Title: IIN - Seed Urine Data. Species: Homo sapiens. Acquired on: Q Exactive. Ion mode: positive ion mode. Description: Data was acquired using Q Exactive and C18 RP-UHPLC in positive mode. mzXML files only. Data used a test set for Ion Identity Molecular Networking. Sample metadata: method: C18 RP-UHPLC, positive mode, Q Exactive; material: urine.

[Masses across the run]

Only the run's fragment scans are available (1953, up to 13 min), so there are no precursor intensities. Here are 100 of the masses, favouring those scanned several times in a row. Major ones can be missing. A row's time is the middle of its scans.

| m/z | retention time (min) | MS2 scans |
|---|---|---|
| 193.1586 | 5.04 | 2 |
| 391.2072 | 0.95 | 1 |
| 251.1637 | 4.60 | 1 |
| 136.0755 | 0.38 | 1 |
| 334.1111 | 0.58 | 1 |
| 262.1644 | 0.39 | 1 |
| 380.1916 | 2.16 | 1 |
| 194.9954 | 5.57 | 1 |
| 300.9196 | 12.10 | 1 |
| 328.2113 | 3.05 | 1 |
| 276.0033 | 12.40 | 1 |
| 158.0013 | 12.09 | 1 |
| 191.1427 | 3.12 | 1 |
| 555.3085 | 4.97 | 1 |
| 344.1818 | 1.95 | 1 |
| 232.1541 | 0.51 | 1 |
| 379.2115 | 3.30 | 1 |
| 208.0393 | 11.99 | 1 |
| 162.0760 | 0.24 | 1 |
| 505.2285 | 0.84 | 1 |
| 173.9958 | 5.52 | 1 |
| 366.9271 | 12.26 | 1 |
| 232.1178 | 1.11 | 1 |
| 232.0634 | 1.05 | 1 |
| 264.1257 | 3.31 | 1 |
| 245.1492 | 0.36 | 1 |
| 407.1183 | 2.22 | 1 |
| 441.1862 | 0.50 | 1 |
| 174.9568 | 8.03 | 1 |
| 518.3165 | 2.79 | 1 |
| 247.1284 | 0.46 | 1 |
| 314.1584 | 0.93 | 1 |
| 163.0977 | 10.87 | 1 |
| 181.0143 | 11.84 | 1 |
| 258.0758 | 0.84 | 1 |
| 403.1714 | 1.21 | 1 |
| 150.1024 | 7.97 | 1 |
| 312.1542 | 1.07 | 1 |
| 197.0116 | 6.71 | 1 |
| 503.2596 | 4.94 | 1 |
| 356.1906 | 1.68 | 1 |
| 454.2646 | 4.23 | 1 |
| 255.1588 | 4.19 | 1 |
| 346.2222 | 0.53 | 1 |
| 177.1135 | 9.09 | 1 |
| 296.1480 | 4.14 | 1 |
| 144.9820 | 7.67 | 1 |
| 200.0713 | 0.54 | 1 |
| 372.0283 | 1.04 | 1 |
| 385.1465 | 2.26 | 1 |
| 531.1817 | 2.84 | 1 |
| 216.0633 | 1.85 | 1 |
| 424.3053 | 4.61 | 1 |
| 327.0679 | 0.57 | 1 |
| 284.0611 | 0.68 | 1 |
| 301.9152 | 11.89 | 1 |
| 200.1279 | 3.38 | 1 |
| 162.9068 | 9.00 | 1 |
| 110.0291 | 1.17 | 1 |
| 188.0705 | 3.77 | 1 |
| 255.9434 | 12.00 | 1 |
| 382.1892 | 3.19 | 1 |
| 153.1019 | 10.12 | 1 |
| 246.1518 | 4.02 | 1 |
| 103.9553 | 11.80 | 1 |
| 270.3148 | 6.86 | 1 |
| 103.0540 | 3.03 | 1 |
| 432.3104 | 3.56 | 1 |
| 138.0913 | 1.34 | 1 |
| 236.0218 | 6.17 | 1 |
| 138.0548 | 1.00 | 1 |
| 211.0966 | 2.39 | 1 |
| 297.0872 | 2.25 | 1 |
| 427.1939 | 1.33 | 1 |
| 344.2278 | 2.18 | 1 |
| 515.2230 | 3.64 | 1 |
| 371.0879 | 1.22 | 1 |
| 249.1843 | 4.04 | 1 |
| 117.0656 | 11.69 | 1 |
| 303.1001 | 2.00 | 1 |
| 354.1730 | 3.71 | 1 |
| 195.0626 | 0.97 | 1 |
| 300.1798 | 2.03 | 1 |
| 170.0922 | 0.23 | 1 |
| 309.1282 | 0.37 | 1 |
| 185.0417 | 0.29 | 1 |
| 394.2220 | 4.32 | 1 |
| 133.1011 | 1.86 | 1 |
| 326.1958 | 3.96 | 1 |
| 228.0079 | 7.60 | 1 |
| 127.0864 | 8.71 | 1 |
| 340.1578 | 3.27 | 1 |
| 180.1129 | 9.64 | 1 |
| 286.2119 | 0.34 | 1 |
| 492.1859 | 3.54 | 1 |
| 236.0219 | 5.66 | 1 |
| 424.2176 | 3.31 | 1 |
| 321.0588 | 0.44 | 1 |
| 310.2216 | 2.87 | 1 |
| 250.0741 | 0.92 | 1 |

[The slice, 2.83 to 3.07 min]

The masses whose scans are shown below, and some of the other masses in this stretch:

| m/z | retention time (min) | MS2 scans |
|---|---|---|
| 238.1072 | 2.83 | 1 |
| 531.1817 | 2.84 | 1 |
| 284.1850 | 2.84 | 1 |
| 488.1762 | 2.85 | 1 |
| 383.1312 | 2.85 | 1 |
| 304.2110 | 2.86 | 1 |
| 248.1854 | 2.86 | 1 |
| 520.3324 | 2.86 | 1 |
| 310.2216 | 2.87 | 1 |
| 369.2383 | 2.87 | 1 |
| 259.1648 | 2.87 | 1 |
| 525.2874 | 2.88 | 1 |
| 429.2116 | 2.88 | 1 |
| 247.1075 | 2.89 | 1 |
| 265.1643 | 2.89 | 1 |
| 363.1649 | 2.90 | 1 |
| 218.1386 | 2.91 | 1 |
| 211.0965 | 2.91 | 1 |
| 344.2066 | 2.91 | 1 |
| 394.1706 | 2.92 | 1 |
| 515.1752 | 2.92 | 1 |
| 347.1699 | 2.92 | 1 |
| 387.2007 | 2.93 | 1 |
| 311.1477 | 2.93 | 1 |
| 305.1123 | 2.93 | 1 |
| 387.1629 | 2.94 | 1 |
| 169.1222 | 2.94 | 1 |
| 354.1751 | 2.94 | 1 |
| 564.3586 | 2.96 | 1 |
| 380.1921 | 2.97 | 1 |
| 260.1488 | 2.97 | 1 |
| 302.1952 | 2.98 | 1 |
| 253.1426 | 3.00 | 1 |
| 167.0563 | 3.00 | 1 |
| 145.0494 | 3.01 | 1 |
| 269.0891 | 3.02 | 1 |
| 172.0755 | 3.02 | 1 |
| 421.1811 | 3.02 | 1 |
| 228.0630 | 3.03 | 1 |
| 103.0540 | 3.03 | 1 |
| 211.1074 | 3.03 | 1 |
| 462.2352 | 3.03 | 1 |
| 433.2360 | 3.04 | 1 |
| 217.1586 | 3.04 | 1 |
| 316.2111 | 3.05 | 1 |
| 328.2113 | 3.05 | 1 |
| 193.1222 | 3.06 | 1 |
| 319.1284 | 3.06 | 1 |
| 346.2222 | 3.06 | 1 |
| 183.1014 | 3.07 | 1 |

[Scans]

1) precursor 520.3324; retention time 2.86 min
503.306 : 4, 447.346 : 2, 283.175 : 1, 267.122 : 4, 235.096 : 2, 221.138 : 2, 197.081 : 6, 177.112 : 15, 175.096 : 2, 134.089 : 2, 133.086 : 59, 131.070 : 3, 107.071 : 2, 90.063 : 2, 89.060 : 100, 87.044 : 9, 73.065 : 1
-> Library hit: undecaethylene glycol; C22H46O12; [M+NH4]+; OCCOCCOCCOCCOCCOCCOCCOCCOCCOCCOCCO. Belongs to Organooxygen compounds.
Peaks:
- 73.065 = C4H9O+
- 87.044 = C4H7O2+
- 89.060 = C4H9O2+
- 131.070 = C6H11O3+
- 133.086 = C6H13O3+
- 175.096 = C8H15O4+
- 177.112 = C8H17O4+
- 221.138 = C10H21O5+
- 503.306 = C22H47O12+ (loss of NH3)

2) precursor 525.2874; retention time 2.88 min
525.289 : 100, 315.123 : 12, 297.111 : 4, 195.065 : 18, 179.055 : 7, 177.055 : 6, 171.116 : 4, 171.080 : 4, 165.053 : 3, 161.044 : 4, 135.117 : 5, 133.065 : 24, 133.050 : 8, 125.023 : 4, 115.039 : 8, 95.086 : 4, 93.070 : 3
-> Elutes with scan 1, and together they fit one molecule, C22H46O12, as [M+NH4]+ there and [M+Na]+ here. [M+Na]+ of C22H46O12, probably undecaethylene glycol, OCCOCCOCCOCCOCCOCCOCCOCCOCCOCCOCCO. (p = 0.78). Likely class: Organooxygen compounds. This ion alone may not settle the call.
Peaks:
- 93.070 = C7H9+
- 95.086 = C7H11+
- 115.039 = C5H7O3+
- 125.023 = C6H5O3+
- 133.050 = C5H9O4+
- 133.065 = C9H9O+
- 135.117 = C10H15+
- 161.044 = C6H9O5+
- 171.080 = C12H11O+
- 177.055 = C10H9O3+
- 179.055 = C6H11O6+
- 195.065 = C10H11O4+
- 525.289 = precursor

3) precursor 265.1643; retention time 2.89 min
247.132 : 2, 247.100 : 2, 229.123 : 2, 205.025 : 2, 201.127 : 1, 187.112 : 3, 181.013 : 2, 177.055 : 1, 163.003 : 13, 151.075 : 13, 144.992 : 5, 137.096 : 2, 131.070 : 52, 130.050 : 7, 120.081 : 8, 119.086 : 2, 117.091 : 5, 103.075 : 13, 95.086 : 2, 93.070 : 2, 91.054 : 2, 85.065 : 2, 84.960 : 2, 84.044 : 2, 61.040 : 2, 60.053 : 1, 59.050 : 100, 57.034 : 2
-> Best ion formula, uncertain: C12H25O6+. (p = 0.54).
Peaks:
- 59.050 = C3H7O+
- 103.075 = C5H11O2+ (loss of C7H14O4)
- 117.091 = C6H13O2+ (loss of C6H12O4)
- 131.070 = C6H11O3+ (loss of C6H14O3)
- 151.075 = C9H11O2+

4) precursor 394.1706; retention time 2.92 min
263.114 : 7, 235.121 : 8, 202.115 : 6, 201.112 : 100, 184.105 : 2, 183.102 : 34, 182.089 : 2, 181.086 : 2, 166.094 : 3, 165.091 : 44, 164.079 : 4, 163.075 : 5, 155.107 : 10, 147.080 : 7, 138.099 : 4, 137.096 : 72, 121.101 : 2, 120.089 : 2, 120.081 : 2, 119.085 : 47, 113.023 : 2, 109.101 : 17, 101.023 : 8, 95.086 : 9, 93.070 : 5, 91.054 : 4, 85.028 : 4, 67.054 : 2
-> Likely formula C16H24O10 ([M+NH4]+, ion C16H28NO10+). (p = 0.98).
Peaks:
- 91.054 = C7H7+
- 93.070 = C7H9+
- 95.086 = C7H11+
- 101.023 = C4H5O3+
- 109.101 = C8H13+
- 119.085 = C9H11+
- 137.096 = C9H13O+
- 147.080 = C10H11O+
- 155.107 = C9H15O2+
- 163.075 = C10H11O2+
- 165.091 = C10H13O2+
- 183.102 = C10H15O3+
- 201.112 = C10H17O4+ (loss of C6H11NO6)

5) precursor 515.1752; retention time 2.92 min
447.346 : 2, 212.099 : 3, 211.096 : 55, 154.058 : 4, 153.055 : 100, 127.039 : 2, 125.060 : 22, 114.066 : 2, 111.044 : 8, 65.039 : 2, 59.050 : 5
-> By mass alone: 153.055 C8H9O3+, 125.060 C7H9O2+, 111.044 C6H7O2+, 59.050 C3H7O+.

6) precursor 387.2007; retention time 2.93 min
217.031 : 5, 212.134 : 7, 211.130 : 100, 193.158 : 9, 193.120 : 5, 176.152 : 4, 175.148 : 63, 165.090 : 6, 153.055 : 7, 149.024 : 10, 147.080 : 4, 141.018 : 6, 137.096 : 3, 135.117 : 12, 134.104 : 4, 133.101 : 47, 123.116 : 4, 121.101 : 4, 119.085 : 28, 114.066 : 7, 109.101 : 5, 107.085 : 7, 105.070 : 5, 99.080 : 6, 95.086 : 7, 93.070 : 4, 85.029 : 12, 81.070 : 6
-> Ion formula C19H31O8+; adduct and structure open. Possibly formed in the source. (p = 0.99).
Peaks:
- 81.070 = C6H9+
- 85.029 = C4H5O2+
- 93.070 = C7H9+
- 95.086 = C7H11+
- 99.080 = C6H11O+
- 105.070 = C8H9+
- 107.085 = C8H11+
- 109.101 = C8H13+
- 119.085 = C9H11+
- 133.101 = C10H13+
- 135.117 = C10H15+
- 141.018 = C6H5O4+
- 149.024 = C8H5O3+
- 153.055 = C8H9O3+
- 165.090 = C10H13O2+
- 175.148 = C13H19+
- 193.158 = C13H21O+ (loss of C6H10O7)

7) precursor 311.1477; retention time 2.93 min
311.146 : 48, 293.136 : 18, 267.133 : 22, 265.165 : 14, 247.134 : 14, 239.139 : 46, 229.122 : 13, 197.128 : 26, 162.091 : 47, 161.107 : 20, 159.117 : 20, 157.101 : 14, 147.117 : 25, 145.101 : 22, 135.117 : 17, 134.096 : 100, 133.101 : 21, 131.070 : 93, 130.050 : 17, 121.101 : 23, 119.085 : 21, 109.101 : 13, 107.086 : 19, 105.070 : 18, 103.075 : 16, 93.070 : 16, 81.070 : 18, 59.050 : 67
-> Best ion formula, uncertain: C16H23O6+. A better scan would help confirm this. (p = 0.71).
Peaks:
- 59.050 = C3H7O+
- 81.070 = C6H9+
- 93.070 = C7H9+
- 103.075 = C5H11O2+
- 105.070 = C8H9+
- 107.086 = C8H11+
- 109.101 = C8H13+
- 119.085 = C9H11+ (loss of C7H12O6)
- 121.101 = C9H13+ (loss of C7H10O6)
- 131.070 = C6H11O3+ (loss of C10H12O3)
- 133.101 = C10H13+ (loss of C6H10O6)
- 135.117 = C10H15+ (loss of C6H8O6)
- 145.101 = C11H13+ (loss of C5H10O6)
- 147.117 = C11H15+ (loss of C5H8O6)
- 157.101 = C12H13+ (loss of C4H10O6)
- 159.117 = C12H15+ (loss of C4H8O6)
- 229.122 = C15H17O2+
- 247.134 = C15H19O3+ (loss of CH2O2 + H2O)
- 311.146 = precursor

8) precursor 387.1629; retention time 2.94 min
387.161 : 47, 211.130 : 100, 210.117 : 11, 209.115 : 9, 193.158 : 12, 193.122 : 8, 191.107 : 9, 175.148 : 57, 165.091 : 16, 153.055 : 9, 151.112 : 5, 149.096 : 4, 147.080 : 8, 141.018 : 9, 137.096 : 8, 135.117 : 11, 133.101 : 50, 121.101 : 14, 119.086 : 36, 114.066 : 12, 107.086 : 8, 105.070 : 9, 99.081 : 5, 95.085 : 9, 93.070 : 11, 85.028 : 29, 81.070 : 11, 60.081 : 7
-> Best ion formula, uncertain: C16H28NaO9+. (p = 0.56).
Peaks:
- 81.070 = C6H9+
- 85.028 = C4H5O2+
- 93.070 = C7H9+
- 95.085 = C7H11+
- 99.081 = C6H11O+
- 105.070 = C8H9+
- 107.086 = C8H11+
- 119.086 = C9H11+
- 121.101 = C9H13+
- 133.101 = C10H13+
- 135.117 = C10H15+
- 137.096 = C9H13O+
- 141.018 = C6H5O4+
- 147.080 = C10H11O+
- 149.096 = C10H13O+
- 151.112 = C10H15O+
- 153.055 = C8H9O3+
- 165.091 = C10H13O2+
- 175.148 = C13H19+
- 191.107 = C12H15O2+
- 193.122 = C12H17O2+
- 193.158 = C13H21O+ (loss of C3H7NaO8)
- 209.115 = C10H18NaO3+ (loss of C6H10O6)
- 211.130 = C10H20NaO3+ (loss of C6H8O6)
- 387.161 = precursor

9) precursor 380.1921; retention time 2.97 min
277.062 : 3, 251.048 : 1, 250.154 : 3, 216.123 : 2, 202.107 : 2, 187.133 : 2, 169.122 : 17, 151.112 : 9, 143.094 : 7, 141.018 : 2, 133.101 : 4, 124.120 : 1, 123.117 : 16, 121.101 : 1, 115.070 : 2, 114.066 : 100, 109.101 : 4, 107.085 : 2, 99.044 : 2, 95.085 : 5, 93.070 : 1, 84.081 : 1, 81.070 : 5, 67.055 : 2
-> Best ion formula, uncertain: C16H30NO9+. This ion alone may not settle the call.

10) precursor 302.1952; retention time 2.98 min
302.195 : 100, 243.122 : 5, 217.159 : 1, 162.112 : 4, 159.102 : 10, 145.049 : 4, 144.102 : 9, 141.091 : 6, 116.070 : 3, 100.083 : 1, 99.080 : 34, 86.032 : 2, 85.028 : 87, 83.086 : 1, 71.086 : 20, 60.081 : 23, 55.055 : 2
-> Lipid: CAR 8:1;O (C15H27NO5, [M+H]+).
Peaks:
- 60.081 = C3H10N+
- 71.086 = C5H11+
- 85.028 = C4H5O2+
- 99.080 = C6H11O+
- 141.091 = C8H13O2+ (loss of C7H15NO3)
- 144.102 = C7H14NO2+ (loss of C8H14O3)
- 145.049 = C6H9O4+ (loss of C9H19NO)
- 159.102 = C8H15O3+ (loss of C7H13NO2)
- 162.112 = C7H16NO3+ (loss of C8H12O2)
- 243.122 = C12H19O5+ (loss of C3H9N)
- 302.195 = precursor

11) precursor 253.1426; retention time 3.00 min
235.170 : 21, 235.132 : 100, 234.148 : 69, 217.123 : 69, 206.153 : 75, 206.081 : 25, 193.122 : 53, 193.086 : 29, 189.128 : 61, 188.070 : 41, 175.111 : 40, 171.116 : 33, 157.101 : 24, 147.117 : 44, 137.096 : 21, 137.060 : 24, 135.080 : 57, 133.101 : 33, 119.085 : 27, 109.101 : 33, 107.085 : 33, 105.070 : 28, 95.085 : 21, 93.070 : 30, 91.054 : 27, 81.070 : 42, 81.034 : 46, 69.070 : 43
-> Losses from the precursor: H2O to 235.132, 2 H2O to 217.123, C2H4O2 to 193.122, CH2O2 + H2O to 189.128. By mass alone: 147.117 C11H15+, 137.096 C9H13O+, 135.080 C9H11O+, 133.101 C10H13+, 119.085 C9H11+, 109.101 C8H13+, 107.085 C8H11+, 105.070 C8H9+, 95.085 C7H11+, 93.070 C7H9+, 91.054 C7H7+, 81.070 C6H9+, 81.034 C5H5O+, 69.070 C5H9+. Commonly read as 91.054 (benzyl or tropylium), though other structures fit.

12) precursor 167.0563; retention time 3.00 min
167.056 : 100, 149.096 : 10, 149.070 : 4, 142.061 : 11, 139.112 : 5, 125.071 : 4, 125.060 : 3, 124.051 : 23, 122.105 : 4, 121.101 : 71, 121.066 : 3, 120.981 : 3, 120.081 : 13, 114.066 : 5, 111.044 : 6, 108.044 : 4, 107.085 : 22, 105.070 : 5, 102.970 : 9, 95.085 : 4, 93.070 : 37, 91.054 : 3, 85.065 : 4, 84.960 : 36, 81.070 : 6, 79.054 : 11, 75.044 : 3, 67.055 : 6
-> Likely formula C6H6N4O2 ([M+H]+, ion C6H7N4O2+). Much of the strong signal is not assigned to this ion.

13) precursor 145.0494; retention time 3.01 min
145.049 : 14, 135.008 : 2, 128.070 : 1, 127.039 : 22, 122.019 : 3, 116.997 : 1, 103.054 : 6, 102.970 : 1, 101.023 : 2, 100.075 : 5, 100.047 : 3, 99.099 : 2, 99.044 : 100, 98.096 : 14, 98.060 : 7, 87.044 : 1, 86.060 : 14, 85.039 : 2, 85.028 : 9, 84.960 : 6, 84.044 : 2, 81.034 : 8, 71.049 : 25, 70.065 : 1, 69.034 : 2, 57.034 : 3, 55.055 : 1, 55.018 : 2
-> Ion formula C6H9O4+; adduct and structure open. (p = 1.00).
Peaks:
- 71.049 = C4H7O+ (loss of C2H2O3)
- 81.034 = C5H5O+ (loss of CH2O2 + H2O)
- 85.028 = C4H5O2+ (loss of C2H4O2)
- 99.044 = C5H7O2+ (loss of CH2O2)
- 127.039 = C6H7O3+ (loss of H2O)
- 145.049 = precursor

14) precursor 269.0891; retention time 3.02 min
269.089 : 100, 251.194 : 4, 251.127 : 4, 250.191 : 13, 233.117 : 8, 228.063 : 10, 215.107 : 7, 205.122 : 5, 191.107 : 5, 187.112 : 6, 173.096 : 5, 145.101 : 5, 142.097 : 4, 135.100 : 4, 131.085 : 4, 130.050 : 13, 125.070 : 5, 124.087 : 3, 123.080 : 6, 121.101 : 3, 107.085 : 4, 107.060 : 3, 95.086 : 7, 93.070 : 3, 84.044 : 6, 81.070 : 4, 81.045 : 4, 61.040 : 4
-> Best ion formula, uncertain: C13H14N2NaO3+. This ion alone may not settle the call. (p = 0.61).
Peaks:
- 81.045 = C4H5N2+ (loss of C9H9NaO3)
- 81.070 = C6H9+ (loss of C7H5N2NaO3)
- 84.044 = C4H6NO+ (loss of C9H8NNaO2)
- 93.070 = C7H9+ (loss of C6H5N2NaO3)
- 95.086 = C7H11+ (loss of C6H3N2NaO3)
- 107.060 = C6H7N2+ (loss of C7H7NaO3)
- 107.085 = C8H11+ (loss of C5H3N2NaO3)
- 121.101 = C9H13+ (loss of C4HN2NaO3)
- 123.080 = C8H11O+ (loss of C5H3N2NaO2)
- 125.070 = C6H9N2O+ (loss of C7H5NaO2)
- 130.050 = C5H8NO3+ (loss of C8H6NNa)
- 131.085 = C10H11+ (loss of C3H3N2NaO3)
- 145.101 = C11H13+ (loss of C2HN2NaO3)
- 173.096 = C12H13O+ (loss of CHN2NaO2)
- 228.063 = C11H11NNaO3+ (loss of C2H3N)
- 269.089 = precursor

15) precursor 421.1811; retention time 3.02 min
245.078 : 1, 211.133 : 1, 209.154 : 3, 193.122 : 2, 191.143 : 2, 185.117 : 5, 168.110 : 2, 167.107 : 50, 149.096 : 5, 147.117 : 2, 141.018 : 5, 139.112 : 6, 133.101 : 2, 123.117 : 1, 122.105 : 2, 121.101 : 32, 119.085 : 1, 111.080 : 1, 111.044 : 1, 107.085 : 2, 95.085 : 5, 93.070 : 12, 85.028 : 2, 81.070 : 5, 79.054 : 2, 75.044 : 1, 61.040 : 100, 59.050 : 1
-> Candidate ion formulas, none certain: C17H29N2O10+, score 0.83. The first would be C17H28N2O10 as [M+H]+. Assuming C17H29N2O10+: fragments: 185.117 C10H17O3+, 167.107 C10H15O2+, 149.096 C10H13O+, 141.018 C6H5O4+, 139.112 C9H15O+, 121.101 C9H13+, 95.085 C7H11+, 93.070 C7H9+, 81.070 C6H9+.

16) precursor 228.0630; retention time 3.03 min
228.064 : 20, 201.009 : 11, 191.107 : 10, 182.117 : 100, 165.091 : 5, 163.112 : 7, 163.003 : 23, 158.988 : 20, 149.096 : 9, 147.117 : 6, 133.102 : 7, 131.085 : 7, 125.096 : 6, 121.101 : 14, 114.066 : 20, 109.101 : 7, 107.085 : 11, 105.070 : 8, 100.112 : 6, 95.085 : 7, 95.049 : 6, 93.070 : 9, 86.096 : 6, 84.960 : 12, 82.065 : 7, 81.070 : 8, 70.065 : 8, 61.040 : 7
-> Ion formula C11H11NNaO3+; adduct and structure open. This ion alone may not settle the call. Much of the strong signal is not assigned to this ion.

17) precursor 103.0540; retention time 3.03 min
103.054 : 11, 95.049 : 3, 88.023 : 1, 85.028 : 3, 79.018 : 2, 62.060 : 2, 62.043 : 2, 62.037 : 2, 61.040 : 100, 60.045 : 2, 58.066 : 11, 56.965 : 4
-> Ion formula C8H7+; adduct and structure open. Possibly formed in the source. Much of the strong signal is not assigned to this ion.

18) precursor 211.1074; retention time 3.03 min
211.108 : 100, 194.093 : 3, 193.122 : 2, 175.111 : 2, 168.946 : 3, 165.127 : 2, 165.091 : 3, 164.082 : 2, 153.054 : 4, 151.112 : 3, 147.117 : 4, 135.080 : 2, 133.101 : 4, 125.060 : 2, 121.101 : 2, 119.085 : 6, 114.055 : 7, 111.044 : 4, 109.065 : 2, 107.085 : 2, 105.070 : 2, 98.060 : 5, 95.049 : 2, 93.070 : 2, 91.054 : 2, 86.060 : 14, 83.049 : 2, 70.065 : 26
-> Likely formula C10H14N2O3 ([M+H]+, ion C10H15N2O3+). (p = 0.70). Likely class: Carboxylic acids and derivatives.
Chance of each structure for C10H14N2O3 [M+H]+:
- Cyclic-Pro-hyp, O=C1C2CC(O)CN2C(=O)C2CCCN12: 31%
- none of these: 69%
Peaks:
- 70.065 = C4H8N+ (loss of C6H7NO3)
- 83.049 = C5H7O+ (loss of C5H8N2O2)
- 86.060 = C4H8NO+ (loss of C6H7NO2)
- 91.054 = C7H7+ (loss of C3H8N2O3)
- 93.070 = C7H9+ (loss of C3H6N2O3)
- 95.049 = C6H7O+ (loss of C4H8N2O2)
- 98.060 = C5H8NO+ (loss of C5H7NO2)
- 105.070 = C8H9+ (loss of C2H6N2O3)
- 107.085 = C8H11+ (loss of C2H4N2O3)
- 109.065 = C7H9O+ (loss of C3H6N2O2)
- 111.044 = C6H7O2+ (loss of C4H8N2O)
- 114.055 = C5H8NO2+ (loss of C5H7NO)
- 119.085 = C9H11+ (loss of CH4N2O3)
- 121.101 = C9H13+ (loss of CH2N2O3)
- 125.060 = C7H9O2+ (loss of C3H6N2O)
- 135.080 = C9H11O+ (loss of CH4N2O2)
- 153.054 = C8H9O3+ (loss of C2H6N2)
- 211.108 = precursor

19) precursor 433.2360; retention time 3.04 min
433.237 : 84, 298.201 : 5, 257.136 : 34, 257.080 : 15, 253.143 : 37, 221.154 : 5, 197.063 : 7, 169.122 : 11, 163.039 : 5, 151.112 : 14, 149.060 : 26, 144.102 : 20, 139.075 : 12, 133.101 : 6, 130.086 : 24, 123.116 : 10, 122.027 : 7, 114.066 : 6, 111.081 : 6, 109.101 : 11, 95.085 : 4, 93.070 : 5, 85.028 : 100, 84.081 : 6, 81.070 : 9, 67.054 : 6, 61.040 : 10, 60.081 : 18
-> Likely formula C20H36N2O6S ([M+H]+, ion C20H37N2O6S+). (p = 0.89).
Chance of each structure for C20H36N2O6S [M+H]+:
- CCCCCC=CC(CC(=O)OC(CC(=O)[O-])C[N+](C)(C)C)SCC(N)C(=O)O (in silico): 14%
- CCCCCC=CC(CC(=O)OC(CCC(=O)[O-])[N+](C)(C)C)SCC(N)C(=O)O (in silico): 3%
- none of these: 83%
Peaks:
- 60.081 = C3H10N+
- 67.054 = C5H7+
- 81.070 = C6H9+
- 84.081 = C5H10N+
- 85.028 = C4H5O2+
- 93.070 = C7H9+
- 95.085 = C7H11+
- 109.101 = C8H13+
- 111.081 = C7H11O+
- 122.027 = C3H8NO2S+
- 123.116 = C9H15+
- 130.086 = C6H12NO2+
- 133.101 = C10H13+
- 139.075 = C8H11O2+
- 144.102 = C7H14NO2+
- 149.060 = C9H9O2+
- 151.112 = C10H15O+
- 163.039 = C9H7O3+
- 169.122 = C10H17O2+
- 197.063 = C10H13O2S+
- 221.154 = C14H21O2+
- 253.143 = C14H21O4+ (loss of C6H16N2O2S)
- 257.080 = C7H17N2O6S+ (loss of C13H20)
- 257.136 = C17H21S+
- 298.201 = C16H28NO4+ (loss of C4H9NO2S)
- 433.237 = precursor

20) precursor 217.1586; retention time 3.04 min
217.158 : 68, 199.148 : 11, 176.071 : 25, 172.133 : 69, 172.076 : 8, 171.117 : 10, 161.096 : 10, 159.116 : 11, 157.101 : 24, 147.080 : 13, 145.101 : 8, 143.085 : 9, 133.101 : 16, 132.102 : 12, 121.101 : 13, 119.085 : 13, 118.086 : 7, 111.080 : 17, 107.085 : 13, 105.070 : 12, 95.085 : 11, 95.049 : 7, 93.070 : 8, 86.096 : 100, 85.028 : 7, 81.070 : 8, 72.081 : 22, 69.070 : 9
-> Losses from the precursor: H2O to 199.148, C4H8 to 161.096. By mass alone: 171.117 C13H15+, 159.116 C12H15+, 157.101 C12H13+, 145.101 C11H13+, 143.085 C11H11+, 133.101 C10H13+, 121.101 C9H13+, 119.085 C9H11+, 111.080 C7H11O+, 107.085 C8H11+, 105.070 C8H9+, 95.085 C7H11+, 95.049 C6H7O+, 93.070 C7H9+, 81.070 C6H9+, 69.070 C5H9+.

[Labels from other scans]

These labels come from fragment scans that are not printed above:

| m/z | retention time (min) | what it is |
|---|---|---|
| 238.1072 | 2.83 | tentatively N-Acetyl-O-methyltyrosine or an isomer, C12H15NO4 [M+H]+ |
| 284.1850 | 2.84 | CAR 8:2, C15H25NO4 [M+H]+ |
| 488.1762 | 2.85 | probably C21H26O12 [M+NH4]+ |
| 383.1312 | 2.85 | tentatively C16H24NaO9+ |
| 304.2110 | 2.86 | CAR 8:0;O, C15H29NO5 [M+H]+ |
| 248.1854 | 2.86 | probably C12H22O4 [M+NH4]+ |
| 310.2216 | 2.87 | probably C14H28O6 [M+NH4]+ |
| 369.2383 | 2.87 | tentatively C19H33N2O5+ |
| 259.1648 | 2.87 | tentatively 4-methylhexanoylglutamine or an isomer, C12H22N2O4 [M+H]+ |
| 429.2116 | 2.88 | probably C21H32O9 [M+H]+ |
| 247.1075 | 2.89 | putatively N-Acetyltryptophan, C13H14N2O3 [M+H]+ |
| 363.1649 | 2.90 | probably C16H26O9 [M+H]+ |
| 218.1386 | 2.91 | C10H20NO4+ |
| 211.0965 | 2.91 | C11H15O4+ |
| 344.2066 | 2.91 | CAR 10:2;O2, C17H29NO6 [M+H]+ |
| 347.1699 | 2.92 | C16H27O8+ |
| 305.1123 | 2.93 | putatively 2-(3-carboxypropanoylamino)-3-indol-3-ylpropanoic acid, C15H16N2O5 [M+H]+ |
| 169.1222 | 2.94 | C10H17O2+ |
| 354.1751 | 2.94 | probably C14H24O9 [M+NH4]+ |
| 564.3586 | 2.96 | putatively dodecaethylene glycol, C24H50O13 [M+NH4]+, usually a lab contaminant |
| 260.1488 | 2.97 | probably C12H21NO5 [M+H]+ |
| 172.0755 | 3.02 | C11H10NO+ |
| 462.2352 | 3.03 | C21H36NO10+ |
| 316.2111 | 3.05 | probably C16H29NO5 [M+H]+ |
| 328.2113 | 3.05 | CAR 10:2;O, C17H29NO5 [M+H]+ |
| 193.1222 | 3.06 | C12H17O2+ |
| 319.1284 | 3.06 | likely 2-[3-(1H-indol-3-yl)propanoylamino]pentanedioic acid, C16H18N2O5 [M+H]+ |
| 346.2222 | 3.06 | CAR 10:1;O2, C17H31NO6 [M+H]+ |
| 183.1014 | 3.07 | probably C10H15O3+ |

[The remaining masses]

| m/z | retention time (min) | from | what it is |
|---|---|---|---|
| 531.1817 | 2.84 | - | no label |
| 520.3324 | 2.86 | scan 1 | putatively undecaethylene glycol, C22H46O12 [M+NH4]+, usually a lab contaminant |
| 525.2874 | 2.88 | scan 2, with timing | probably [M+Na]+ of the molecule that gives 520.3324 (putatively undecaethylene glycol), usually a lab contaminant |
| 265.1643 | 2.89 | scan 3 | tentatively C12H25O6+ |
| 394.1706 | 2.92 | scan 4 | probably C16H24O10 [M+NH4]+ |
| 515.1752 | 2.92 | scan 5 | no label |
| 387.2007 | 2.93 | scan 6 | C19H31O8+ |
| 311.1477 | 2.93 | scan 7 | tentatively C16H23O6+ |
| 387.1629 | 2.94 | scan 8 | tentatively C16H28NaO9+ |
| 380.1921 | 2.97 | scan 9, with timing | probably [M+NH4]+ of the molecule that gives 363.1649 (C16H26O9) |
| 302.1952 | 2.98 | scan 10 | CAR 8:1;O, C15H27NO5 [M+H]+ |
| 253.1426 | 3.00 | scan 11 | no label |
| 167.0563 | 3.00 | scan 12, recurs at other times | probably C6H6N4O2 [M+H]+ (the spectrum may be mixed) (perhaps background, or a peak's tail) |
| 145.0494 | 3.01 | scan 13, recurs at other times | C6H9O4+ (perhaps background, or a peak's tail) |
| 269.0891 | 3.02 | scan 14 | tentatively C13H14N2NaO3+ |
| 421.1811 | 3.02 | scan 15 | no label |
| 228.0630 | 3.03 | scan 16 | probably C11H11NNaO3+ (the spectrum may be mixed) |
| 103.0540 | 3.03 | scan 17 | probably C8H7+ (the spectrum may be mixed) |
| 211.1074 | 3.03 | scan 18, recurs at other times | probably C10H14N2O3 [M+H]+ (perhaps background, or a peak's tail) |
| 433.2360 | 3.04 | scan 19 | probably C20H36N2O6S [M+H]+ |
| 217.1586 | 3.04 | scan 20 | no label |

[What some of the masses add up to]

- At 2.86 min, 2 masses probably come from one molecule, putatively undecaethylene glycol (C22H46O12), usually a lab contaminant: 520.3324 [M+NH4]+ and 525.2874 [M+Na]+.
- At 2.90 min, 2 masses probably come from one molecule, C16H26O9: 363.1649 [M+H]+ and 380.1921 [M+NH4]+.